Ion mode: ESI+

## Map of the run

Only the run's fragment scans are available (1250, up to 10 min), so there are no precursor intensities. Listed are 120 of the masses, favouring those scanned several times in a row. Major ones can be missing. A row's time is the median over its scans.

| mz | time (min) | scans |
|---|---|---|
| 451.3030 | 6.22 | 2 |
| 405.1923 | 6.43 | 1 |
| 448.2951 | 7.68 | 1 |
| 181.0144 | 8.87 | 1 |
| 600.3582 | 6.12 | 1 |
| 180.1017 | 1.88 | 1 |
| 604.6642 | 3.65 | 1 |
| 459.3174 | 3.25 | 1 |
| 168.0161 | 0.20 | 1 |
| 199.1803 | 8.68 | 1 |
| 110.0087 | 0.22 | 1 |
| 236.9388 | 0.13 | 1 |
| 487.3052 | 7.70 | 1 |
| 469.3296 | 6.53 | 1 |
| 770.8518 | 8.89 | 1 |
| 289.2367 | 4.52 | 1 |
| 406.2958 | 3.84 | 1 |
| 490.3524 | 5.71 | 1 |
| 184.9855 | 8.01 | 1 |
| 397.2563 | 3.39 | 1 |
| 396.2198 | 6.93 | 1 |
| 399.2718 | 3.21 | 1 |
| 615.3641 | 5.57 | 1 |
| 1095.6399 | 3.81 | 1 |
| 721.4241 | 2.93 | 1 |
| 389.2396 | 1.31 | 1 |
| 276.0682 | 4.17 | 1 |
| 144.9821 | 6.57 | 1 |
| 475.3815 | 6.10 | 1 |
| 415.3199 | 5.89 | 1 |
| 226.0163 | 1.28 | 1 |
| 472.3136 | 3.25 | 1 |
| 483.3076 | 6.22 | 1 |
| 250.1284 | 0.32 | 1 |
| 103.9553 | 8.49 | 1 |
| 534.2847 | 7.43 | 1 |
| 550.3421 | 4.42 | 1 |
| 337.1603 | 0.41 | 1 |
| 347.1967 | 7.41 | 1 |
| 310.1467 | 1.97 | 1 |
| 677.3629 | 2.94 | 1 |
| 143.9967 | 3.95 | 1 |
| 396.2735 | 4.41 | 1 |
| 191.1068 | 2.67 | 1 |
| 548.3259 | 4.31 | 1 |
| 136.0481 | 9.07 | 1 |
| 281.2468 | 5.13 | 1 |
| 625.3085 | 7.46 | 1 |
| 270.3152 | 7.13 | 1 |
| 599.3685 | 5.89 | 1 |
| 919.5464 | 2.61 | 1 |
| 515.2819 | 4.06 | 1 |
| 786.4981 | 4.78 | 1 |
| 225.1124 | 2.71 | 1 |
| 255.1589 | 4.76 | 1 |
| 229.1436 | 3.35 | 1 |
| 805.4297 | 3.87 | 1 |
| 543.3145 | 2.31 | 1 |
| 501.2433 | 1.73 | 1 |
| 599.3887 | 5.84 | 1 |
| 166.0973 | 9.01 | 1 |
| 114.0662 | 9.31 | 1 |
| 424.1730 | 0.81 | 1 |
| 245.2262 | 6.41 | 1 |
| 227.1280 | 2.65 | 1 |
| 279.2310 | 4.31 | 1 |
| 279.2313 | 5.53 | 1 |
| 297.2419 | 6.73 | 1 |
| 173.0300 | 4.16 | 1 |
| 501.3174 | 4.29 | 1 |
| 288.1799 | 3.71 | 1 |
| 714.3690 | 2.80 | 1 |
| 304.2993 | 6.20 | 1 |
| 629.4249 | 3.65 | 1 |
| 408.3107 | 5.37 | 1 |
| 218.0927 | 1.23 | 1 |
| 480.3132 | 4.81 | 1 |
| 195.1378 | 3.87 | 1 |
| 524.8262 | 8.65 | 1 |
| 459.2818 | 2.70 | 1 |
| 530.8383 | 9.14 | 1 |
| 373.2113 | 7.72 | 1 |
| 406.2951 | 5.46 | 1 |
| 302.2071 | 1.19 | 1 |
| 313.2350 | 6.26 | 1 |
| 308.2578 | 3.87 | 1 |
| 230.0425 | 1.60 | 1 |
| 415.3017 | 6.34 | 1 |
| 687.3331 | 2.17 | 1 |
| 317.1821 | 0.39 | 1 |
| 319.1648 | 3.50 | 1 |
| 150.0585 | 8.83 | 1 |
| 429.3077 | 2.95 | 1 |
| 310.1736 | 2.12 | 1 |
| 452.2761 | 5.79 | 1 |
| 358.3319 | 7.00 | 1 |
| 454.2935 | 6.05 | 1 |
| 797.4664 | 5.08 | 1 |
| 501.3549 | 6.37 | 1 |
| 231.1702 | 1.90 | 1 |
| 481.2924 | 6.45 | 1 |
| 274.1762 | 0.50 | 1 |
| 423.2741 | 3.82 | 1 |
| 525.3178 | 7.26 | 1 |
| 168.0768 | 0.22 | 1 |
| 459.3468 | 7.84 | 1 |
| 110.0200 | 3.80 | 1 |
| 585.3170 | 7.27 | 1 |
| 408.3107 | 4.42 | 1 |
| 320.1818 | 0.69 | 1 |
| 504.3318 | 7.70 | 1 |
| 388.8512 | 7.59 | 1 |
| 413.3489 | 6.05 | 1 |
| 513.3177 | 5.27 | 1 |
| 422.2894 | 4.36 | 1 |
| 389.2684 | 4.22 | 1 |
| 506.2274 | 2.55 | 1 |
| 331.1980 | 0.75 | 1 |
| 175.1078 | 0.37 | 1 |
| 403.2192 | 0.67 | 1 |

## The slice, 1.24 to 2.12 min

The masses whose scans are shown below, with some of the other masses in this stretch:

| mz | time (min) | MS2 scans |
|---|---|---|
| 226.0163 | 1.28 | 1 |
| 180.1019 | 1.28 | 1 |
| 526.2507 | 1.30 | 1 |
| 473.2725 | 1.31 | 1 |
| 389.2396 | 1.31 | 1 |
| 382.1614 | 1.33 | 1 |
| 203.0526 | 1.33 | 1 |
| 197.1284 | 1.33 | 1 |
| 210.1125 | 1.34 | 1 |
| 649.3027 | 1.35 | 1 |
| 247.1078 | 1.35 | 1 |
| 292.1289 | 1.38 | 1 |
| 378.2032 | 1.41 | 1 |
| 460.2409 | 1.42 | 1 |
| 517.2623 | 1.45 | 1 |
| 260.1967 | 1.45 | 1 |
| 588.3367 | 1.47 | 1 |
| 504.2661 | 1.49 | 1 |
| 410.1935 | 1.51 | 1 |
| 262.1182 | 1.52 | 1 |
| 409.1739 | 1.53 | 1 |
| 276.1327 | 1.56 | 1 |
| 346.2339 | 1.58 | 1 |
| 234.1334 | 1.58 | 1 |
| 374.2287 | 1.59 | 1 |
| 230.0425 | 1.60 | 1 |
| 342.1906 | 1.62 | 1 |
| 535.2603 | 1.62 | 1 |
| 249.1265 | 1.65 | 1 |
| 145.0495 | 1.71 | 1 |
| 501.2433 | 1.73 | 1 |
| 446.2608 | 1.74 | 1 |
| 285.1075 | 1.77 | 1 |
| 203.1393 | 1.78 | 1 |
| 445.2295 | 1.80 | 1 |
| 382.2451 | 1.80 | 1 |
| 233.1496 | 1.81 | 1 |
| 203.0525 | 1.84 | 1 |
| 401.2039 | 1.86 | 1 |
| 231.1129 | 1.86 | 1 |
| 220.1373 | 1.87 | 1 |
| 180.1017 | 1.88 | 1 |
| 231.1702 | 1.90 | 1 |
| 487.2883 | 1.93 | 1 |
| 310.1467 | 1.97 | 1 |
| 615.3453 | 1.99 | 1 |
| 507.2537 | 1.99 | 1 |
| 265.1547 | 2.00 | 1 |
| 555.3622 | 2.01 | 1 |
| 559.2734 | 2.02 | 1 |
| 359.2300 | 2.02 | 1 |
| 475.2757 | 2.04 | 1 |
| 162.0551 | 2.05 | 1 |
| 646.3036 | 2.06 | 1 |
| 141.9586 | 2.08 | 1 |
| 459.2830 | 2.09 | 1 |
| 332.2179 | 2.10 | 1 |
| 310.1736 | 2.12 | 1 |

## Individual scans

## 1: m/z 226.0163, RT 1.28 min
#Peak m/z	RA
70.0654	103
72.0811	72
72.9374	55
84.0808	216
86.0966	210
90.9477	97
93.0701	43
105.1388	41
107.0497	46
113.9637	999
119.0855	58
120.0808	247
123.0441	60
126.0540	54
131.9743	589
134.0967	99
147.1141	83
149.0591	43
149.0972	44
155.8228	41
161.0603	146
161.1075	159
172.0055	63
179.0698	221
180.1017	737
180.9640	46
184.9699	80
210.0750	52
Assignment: By mass alone: 123.0441 C7H7O2+.

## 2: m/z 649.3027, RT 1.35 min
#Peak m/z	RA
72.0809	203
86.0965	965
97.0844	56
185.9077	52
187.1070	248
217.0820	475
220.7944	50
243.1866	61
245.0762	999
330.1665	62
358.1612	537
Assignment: C26H45N6O13+; most likely C26H44N6O13 as [M+H]+. No structure assigned. Confidence 0.90. Class: Polypeptides.

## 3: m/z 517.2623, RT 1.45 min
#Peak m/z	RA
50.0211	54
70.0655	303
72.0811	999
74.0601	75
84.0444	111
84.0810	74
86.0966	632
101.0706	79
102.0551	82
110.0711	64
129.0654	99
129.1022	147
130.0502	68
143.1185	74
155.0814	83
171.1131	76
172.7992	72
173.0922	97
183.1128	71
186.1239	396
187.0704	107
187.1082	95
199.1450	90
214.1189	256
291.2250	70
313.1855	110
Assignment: By mass alone: 129.0654 C5H9N2O2+, 86.0966 C5H12N+, 84.0444 C4H6NO+, 72.0811 C4H10N+, 70.0655 C4H8N+.

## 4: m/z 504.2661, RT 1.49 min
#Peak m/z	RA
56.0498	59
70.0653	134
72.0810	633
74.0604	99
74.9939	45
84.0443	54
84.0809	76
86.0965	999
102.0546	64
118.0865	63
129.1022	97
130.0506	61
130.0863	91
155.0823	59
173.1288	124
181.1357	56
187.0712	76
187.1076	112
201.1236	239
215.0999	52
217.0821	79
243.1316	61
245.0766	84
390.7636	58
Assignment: By mass alone: 173.1288 C8H17N2O2+, 86.0965 C5H12N+, 74.0604 C3H8NO+, 72.0810 C4H10N+, 70.0653 C4H8N+. Formula candidates: C21H38N5O9+ 0.08.

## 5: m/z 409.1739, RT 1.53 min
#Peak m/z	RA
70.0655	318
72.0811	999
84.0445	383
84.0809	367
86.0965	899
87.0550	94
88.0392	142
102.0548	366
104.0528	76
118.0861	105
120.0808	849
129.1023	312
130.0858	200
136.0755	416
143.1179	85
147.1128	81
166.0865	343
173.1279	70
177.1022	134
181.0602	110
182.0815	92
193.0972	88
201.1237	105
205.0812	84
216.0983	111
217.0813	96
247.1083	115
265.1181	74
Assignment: By mass alone: 120.0808 C8H10N+, 86.0965 C5H12N+, 84.0809 C5H10N+, 84.0445 C4H6NO+, 72.0811 C4H10N+.

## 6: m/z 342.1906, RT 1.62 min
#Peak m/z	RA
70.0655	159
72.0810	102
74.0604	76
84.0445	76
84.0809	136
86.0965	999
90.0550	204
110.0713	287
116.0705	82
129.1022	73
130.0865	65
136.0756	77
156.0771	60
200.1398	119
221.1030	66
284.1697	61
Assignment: By mass alone: 110.0713 C5H8N3+, 90.0550 C3H8NO2+, 86.0965 C5H12N+, 84.0809 C5H10N+, 70.0655 C4H8N+. Formula candidates: C17H28NO6+ 0.38.

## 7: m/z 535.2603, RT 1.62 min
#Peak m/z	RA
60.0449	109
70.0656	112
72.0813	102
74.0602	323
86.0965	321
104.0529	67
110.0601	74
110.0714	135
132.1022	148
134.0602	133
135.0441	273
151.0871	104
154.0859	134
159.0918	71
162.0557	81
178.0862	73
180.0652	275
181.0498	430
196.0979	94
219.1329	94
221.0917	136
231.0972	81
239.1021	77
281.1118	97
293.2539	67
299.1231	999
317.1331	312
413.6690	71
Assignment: By mass alone: 132.1022 C6H14NO2+, 110.0714 C5H8N3+, 86.0965 C5H12N+, 74.0602 C3H8NO+, 70.0656 C4H8N+.

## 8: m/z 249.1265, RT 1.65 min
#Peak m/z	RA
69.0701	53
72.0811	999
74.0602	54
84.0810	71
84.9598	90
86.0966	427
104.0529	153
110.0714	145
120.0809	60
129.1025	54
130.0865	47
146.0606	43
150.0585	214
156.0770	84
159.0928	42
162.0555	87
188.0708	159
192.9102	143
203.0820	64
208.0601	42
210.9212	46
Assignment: C10H21N2O3S+; most likely C10H20N2O3S as [M+H]+. No structure assigned. Confidence 0.97. Class: Carboxylic acids and derivatives.

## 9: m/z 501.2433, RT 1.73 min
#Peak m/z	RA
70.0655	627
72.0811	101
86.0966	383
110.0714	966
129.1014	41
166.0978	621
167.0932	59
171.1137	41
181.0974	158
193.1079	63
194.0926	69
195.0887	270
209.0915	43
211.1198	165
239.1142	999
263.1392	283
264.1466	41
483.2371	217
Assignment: C24H33N6O6+; most likely C24H32N6O6 as [M+H]+. No structure assigned. Confidence 0.99. Class: Polypeptides.
Structure candidates for C24H32N6O6 [M+H]+, most likely first:
  CC(O)C(NC(=O)C(N)Cc1cnc[nH]1)C(=O)N1CCCC1C(=O)NC(Cc1ccccc1)C(=O)O (in silico): 0.21
  other: 0.79

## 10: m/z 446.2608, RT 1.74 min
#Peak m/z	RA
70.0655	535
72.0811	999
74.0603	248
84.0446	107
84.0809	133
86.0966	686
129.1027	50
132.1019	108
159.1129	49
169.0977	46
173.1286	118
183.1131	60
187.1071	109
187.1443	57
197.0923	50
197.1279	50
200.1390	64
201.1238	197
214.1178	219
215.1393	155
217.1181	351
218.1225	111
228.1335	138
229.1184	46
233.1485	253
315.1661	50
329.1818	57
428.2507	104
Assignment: C19H36N5O7+; most likely C19H35N5O7 as [M+H]+. No structure assigned. Confidence 0.93.

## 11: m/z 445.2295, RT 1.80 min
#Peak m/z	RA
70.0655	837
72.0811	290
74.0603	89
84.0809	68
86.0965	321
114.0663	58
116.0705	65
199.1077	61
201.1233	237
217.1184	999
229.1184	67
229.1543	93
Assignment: C19H33N4O8+; most likely C19H32N4O8 as [M+H]+. No structure assigned. Confidence 0.99. Class: Polypeptides.

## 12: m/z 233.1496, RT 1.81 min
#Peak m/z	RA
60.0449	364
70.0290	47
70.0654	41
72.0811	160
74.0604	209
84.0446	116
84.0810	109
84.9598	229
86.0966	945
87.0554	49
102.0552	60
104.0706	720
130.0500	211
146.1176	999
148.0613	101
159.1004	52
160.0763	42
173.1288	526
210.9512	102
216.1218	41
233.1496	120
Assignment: C10H21N2O4+; most likely C10H20N2O4 as [M+H]+. No structure assigned. Confidence 0.97. Class: Carboxylic acids and derivatives.
Structure candidates for C10H20N2O4 [M+H]+, most likely first:
  COC(=O)C(CC(C)C)NC(=O)C(N)CO (in silico): 0.10
  CCC(C)C(NC(=O)C(N)CO)C(=O)OC (in silico): 0.04
  other: 0.86

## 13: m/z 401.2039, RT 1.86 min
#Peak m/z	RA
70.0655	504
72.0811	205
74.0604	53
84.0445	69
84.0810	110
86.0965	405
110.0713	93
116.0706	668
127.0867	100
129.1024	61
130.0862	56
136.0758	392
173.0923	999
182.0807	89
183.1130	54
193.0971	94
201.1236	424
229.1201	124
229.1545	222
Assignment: C17H29N4O7+; most likely C17H28N4O7 as [M+H]+. No structure assigned. Confidence 0.94. Class: Polypeptides.
Structure candidates for C17H28N4O7 [M+H]+, most likely first:
  CC(C)CC(N)C(=O)NC(CC(=O)O)C(=O)N1CCCC1C(=O)NCC(=O)O (in silico): 0.05
  CC(C)CC(NC(=O)C(N)CC(=O)O)C(=O)N1CCCC1C(=O)NCC(=O)O (in silico): 0.04
  CCC(C)C(NC(=O)C(N)CC(=O)O)C(=O)N1CCCC1C(=O)NCC(=O)O (in silico): 0.03
  other: 0.88

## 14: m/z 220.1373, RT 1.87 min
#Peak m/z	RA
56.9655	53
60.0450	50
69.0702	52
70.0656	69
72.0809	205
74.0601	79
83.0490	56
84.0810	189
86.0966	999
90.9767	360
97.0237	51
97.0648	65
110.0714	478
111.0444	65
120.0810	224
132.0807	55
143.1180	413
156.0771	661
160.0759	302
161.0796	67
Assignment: By mass alone: 86.0966 C5H12N+, 84.0810 C5H10N+, 74.0601 C3H8NO+, 72.0809 C4H10N+, 70.0656 C4H8N+.

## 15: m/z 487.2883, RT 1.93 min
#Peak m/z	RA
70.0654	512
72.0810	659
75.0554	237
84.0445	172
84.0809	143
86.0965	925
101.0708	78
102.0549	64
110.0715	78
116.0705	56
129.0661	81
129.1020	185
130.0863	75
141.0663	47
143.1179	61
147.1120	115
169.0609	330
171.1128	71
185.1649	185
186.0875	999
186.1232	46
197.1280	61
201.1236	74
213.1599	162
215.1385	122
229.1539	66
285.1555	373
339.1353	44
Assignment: C21H39N6O7+; most likely C21H38N6O7 as [M+H]+. No structure assigned. Confidence 0.93. Class: Carboxylic acids and derivatives.

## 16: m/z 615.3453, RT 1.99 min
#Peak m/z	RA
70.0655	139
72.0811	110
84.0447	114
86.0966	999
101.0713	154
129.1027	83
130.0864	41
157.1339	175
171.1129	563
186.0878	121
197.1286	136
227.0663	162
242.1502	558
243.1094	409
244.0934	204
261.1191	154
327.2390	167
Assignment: C26H47N8O9+; most likely C26H46N8O9 as [M+H]+. No structure assigned. Confidence 0.96.

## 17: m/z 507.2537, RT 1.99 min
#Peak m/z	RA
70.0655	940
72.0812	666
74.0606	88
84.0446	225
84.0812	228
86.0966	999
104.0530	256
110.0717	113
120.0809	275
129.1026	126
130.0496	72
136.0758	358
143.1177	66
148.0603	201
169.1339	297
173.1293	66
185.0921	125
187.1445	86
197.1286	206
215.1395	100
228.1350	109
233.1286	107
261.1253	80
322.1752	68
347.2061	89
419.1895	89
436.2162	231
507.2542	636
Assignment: Ion formula C21H36N6NaO7+; adduct and structure open. Another ion of the same compound would help confirm this. Confidence 0.92.

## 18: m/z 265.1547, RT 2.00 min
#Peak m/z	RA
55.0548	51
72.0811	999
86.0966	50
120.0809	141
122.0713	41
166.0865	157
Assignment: [M+H]+ of Valylphenylalanine (C14H20N2O3); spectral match. CC(C)C(N)C(=O)NC(Cc1ccccc1)C(=O)O. (Organic acids and derivatives / Carboxylic acids and derivatives)

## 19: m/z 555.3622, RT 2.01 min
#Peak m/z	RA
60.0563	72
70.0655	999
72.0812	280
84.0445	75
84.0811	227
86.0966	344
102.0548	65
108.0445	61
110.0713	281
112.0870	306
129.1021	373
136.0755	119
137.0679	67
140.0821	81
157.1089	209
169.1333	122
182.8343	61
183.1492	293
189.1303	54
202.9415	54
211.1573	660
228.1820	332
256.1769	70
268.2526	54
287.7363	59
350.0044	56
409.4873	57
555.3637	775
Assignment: C25H47N8O6+; most likely C25H46N8O6 as [M+H]+. No structure assigned. Confidence 0.85. Class: Polypeptides.

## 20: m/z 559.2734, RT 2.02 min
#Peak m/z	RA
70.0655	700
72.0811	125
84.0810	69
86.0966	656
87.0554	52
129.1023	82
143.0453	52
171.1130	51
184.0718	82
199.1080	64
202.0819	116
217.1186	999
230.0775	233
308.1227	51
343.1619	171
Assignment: C23H39N6O10+; most likely C23H38N6O10 as [M+H]+. No structure assigned. Confidence 0.99. Class: Polypeptides.

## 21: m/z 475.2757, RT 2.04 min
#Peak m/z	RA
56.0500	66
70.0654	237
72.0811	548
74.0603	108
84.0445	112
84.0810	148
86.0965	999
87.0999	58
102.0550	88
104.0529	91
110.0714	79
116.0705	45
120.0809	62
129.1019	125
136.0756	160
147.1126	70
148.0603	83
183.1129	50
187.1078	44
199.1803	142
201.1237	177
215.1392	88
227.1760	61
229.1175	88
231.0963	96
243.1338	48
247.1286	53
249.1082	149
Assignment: Ion formula C21H39N4O8+; adduct and structure open. Confidence 1.00.

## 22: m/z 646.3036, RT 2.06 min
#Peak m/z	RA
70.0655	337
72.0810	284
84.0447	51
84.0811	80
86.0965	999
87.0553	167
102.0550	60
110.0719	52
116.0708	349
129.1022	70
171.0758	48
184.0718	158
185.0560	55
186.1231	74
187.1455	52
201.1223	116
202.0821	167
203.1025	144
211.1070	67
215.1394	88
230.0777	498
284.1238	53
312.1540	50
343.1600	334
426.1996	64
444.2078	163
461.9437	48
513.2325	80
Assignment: C26H44N7O12+; most likely C26H43N7O12 as [M+H]+. No structure assigned. Confidence 0.92. Class: Carboxylic acids and derivatives.

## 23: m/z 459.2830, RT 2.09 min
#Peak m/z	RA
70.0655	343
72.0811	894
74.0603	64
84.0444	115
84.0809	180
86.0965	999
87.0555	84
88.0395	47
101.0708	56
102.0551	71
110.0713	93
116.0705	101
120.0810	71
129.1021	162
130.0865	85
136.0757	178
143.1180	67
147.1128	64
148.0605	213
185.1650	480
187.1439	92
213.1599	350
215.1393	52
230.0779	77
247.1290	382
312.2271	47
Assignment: C21H39N4O7+; most likely C21H38N4O7 as [M+H]+. No structure assigned. Confidence 0.97. Class: Polypeptides.

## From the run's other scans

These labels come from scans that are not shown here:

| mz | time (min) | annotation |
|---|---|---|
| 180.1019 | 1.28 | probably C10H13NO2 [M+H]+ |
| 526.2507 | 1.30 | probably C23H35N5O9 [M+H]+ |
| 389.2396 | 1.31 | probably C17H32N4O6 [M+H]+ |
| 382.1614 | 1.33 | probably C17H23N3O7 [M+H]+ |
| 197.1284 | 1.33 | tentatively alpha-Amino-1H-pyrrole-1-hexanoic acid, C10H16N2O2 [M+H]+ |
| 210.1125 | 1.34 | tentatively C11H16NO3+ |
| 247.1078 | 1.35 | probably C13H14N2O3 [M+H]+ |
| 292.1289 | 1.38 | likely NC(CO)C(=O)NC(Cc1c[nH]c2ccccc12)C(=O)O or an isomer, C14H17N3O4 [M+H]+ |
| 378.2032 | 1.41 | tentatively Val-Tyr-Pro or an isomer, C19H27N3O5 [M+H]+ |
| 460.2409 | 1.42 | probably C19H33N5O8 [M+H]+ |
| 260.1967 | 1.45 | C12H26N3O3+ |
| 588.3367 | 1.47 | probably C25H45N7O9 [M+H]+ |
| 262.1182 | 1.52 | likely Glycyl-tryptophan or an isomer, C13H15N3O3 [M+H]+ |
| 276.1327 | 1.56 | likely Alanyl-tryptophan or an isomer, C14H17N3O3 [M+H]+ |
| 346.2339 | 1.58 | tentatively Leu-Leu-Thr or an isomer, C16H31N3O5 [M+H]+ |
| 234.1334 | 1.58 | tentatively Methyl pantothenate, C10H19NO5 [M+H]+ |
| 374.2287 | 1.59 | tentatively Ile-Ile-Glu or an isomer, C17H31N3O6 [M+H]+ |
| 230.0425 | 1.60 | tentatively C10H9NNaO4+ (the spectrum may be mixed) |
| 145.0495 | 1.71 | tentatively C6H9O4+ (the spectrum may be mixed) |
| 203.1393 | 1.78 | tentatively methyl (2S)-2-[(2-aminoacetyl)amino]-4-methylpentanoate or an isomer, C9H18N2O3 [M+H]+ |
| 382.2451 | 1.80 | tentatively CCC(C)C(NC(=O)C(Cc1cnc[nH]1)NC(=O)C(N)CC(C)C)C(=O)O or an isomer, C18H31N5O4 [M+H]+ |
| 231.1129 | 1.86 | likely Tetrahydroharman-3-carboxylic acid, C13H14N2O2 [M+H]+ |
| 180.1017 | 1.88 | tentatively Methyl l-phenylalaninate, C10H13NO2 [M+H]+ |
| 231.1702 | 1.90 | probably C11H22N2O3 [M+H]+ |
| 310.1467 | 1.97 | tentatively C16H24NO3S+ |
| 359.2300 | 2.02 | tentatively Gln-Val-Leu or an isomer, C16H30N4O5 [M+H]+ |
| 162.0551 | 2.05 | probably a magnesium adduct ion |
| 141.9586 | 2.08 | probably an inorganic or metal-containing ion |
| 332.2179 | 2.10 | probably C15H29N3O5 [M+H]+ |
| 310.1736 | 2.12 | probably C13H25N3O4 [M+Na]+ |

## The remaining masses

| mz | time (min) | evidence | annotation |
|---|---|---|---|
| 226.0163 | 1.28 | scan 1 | no label |
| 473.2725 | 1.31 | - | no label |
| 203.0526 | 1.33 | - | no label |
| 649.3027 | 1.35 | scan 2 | probably C26H44N6O13 [M+H]+ |
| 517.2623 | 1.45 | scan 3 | no label |
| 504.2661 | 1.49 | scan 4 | no label |
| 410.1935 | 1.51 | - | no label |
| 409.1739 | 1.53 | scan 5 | no label |
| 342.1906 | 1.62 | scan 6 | no label |
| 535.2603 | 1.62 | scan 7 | no label |
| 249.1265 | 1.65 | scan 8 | probably C10H20N2O3S [M+H]+ |
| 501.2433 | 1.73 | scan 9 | probably C24H32N6O6 [M+H]+ |
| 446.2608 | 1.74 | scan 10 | probably C19H35N5O7 [M+H]+ |
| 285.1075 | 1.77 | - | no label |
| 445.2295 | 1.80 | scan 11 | probably C19H32N4O8 [M+H]+ |
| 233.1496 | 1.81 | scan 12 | probably C10H20N2O4 [M+H]+ |
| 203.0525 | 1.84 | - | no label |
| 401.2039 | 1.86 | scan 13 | probably C17H28N4O7 [M+H]+ |
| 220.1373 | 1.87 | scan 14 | no label |
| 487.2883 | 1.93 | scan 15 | probably C21H38N6O7 [M+H]+ |
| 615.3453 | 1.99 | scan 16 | probably C26H46N8O9 [M+H]+ |
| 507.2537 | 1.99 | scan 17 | probably C21H36N6NaO7+ |
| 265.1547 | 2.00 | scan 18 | putatively Valylphenylalanine, C14H20N2O3 [M+H]+ |
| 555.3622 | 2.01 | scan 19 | probably C25H46N8O6 [M+H]+ |
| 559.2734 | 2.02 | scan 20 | probably C23H38N6O10 [M+H]+ |
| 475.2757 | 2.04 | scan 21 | C21H39N4O8+ |
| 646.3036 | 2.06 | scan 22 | probably C26H43N7O12 [M+H]+ |
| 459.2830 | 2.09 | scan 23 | probably C21H38N4O7 [M+H]+ |